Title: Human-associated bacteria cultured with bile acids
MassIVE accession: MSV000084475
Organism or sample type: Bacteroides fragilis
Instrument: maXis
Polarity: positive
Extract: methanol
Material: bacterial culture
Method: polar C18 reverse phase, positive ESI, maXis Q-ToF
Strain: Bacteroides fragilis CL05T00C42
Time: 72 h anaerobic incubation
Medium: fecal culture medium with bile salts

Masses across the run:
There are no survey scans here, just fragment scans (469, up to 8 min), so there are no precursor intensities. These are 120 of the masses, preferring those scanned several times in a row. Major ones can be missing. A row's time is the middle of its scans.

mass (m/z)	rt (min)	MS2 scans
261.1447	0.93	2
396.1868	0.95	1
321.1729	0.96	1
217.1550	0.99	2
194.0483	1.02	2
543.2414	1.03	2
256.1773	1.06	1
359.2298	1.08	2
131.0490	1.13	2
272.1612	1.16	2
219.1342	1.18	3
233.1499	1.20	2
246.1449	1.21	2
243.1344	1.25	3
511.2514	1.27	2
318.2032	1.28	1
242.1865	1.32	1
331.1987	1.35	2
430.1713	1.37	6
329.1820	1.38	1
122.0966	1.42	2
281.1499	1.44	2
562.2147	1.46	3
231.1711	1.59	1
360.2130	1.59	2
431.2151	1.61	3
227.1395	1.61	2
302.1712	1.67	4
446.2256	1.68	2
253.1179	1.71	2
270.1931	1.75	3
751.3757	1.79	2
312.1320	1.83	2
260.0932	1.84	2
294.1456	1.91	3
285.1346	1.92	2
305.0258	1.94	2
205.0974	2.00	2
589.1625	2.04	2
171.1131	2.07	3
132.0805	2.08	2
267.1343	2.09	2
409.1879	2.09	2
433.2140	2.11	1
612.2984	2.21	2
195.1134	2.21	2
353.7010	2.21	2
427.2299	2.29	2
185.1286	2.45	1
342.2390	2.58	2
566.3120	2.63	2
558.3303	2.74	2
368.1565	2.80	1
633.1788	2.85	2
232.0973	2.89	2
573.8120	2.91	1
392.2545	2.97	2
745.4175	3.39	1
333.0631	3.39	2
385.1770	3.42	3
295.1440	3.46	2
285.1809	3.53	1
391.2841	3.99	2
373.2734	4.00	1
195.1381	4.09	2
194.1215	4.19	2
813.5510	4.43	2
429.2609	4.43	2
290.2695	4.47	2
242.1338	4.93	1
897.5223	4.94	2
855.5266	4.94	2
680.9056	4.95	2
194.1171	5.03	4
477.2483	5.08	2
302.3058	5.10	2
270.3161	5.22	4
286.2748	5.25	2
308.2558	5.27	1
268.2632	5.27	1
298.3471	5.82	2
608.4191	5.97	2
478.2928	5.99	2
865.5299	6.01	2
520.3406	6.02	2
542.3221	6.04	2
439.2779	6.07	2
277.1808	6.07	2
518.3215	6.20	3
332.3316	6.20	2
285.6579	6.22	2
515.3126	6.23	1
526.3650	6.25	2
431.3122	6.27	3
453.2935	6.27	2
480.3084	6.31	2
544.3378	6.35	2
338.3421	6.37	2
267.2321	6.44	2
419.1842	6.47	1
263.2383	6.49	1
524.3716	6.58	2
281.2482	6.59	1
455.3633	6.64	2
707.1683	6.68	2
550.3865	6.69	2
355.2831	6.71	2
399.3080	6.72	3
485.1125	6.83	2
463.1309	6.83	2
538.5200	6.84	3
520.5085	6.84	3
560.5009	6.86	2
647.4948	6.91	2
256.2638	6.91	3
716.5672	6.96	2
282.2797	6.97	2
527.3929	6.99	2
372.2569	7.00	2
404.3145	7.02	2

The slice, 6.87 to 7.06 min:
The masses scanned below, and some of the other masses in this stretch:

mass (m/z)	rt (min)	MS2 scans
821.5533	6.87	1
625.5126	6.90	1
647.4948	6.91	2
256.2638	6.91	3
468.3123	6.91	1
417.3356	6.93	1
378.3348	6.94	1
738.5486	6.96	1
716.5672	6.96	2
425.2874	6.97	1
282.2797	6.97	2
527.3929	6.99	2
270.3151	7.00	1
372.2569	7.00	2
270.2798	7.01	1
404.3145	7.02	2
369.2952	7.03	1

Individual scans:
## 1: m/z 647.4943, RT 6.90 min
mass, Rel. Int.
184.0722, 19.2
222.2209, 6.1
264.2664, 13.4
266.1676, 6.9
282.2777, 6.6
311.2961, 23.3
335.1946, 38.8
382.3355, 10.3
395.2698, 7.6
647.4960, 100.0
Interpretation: No confident match or formula.

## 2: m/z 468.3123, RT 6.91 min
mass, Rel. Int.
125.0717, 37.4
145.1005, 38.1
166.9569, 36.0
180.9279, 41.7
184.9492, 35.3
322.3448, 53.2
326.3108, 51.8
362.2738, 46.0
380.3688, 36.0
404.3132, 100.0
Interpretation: Best ion formula, uncertain: C29H42NO4+. A better scan would help confirm this. Much of the strong signal is not assigned to this ion.

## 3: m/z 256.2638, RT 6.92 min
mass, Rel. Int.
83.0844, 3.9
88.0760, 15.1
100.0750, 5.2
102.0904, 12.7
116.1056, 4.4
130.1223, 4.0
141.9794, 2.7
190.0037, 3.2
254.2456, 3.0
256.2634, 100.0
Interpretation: Ion C16H34NO+, likely [M+H]+ of C16H33NO; structure open. (p = 0.89).
Peak assignments: 88.0760 C4H10NO+ | 100.0750 C5H10NO+ | 102.0904 C5H12NO+ | 130.1223 C7H16NO+ | 256.2634 precursor

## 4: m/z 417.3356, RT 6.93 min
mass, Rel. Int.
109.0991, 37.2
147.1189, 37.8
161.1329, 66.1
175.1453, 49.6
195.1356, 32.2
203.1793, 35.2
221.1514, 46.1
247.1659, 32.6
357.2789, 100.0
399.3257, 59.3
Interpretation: Composition C27H45O3+; not identified further.

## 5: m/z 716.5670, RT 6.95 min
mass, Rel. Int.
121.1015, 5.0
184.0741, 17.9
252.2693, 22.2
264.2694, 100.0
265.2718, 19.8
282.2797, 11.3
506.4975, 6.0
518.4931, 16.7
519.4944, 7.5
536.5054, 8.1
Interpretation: Likely the lipid HexCer 34:1;O3 (C40H77NO9, [M+H]+). (p = 0.71).
Peak assignments: 121.1015 C9H13+ | 252.2693 C17H34N+ | 264.2694 C18H34N+ | 282.2797 C18H36NO+ | 518.4931 C34H64NO2+ | 536.5054 C34H66NO3+

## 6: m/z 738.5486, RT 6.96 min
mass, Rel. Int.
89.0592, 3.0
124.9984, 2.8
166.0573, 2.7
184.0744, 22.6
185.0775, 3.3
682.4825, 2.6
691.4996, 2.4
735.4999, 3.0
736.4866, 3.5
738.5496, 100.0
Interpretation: Appears at about the same time as scan 5, and together they fit one molecule, C40H77NO9, as [M+H]+ there and [M+Na]+ here. Going by this scan only: Losses from the precursor: C4H8 to 682.4825. Low-mass fragments fit 89.0592 C4H9O2+.

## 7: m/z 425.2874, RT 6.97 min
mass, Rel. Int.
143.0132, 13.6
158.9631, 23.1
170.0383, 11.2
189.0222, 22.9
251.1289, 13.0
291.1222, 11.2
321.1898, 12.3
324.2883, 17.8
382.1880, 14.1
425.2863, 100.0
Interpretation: Best ion formula, uncertain: C22H42NaO6+. A better scan would help confirm this.

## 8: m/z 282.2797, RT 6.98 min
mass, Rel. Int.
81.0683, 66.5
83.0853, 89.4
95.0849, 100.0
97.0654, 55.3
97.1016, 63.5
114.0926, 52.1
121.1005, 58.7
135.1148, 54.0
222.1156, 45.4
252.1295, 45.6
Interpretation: Composition C18H36NO+; not identified further.

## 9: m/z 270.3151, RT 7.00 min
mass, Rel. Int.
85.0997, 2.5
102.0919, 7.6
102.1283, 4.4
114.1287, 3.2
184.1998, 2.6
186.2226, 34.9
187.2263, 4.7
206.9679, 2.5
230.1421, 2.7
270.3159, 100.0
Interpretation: Composition C18H40N+; not identified further. A better scan would help confirm this.

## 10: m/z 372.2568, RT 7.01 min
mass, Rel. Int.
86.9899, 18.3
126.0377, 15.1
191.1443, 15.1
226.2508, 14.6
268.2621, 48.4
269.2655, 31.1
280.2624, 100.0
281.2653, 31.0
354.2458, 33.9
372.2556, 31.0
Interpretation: Best ion formula, uncertain: C20H38NO3S+. (p = 0.55).
Peak assignments: 86.9899 C3H3OS+ | 126.0377 C6H8NS+ | 268.2621 C17H34NO+ | 280.2624 C18H34NO+ loss of C2H4O2S | 354.2458 C20H36NO2S+ loss of H2O | 372.2556 precursor

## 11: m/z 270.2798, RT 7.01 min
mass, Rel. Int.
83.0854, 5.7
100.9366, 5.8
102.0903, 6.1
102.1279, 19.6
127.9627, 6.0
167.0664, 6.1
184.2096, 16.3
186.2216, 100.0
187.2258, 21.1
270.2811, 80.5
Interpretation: Best ion formula, uncertain: C17H36NO+. (p = 0.80).
Peak assignments: 83.0854 C6H11+ | 102.0903 C5H12NO+ | 102.1279 C6H16N+ | 186.2216 C12H28N+ loss of C5H8O | 270.2811 precursor

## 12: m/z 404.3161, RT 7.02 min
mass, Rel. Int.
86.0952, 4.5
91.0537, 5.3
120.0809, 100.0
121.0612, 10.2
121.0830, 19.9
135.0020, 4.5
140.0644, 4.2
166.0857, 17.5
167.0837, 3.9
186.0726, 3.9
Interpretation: [M+H]+ of C25H41NO3; probably Phe-C16:0, CCCCCCCCCCCCCCCC(=O)NC(Cc1ccccc1)C(=O)O or a near isomer. A better scan would help confirm this. (p = 0.71).
Ranked candidates for C25H41NO3 [M+H]+: Phe-C16:0, CCCCCCCCCCCCCCCC(=O)NC(Cc1ccccc1)C(=O)O, p=43% | something else, p=57%
Peak assignments: 91.0537 C7H7+ | 120.0809 C8H10N+ | 166.0857 C9H12NO2+

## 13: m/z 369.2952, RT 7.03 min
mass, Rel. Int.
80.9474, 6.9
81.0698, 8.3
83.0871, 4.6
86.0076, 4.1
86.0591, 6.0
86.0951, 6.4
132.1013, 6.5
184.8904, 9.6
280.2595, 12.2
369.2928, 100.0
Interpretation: Low-mass fragments fit 86.0591 C4H8NO+, 81.0698 C6H9+.

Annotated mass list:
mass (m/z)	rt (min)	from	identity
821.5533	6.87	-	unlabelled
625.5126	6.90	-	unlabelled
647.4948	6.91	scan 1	unlabelled
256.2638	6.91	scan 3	probably C16H33NO [M+H]+
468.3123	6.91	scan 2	tentatively C29H42NO4+ (the spectrum may be mixed)
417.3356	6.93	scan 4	probably C27H45O3+
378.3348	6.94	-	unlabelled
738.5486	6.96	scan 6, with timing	probably [M+Na]+ of the molecule that gives 716.5672 (likely HexCer 34:1;O3)
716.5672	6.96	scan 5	likely HexCer 34:1;O3, C40H77NO9 [M+H]+
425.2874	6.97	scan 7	tentatively C22H42NaO6+
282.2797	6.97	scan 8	probably C18H36NO+
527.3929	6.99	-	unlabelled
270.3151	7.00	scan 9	probably C18H40N+
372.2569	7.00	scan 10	tentatively C20H38NO3S+
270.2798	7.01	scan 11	tentatively C17H36NO+
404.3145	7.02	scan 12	likely Phe-C16:0 or an isomer, C25H41NO3 [M+H]+
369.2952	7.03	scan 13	unlabelled

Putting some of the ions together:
- At 6.96 min, 2 masses probably come from one molecule, likely HexCer 34:1;O3 (C40H77NO9): 716.5672 [M+H]+ and 738.5486 [M+Na]+.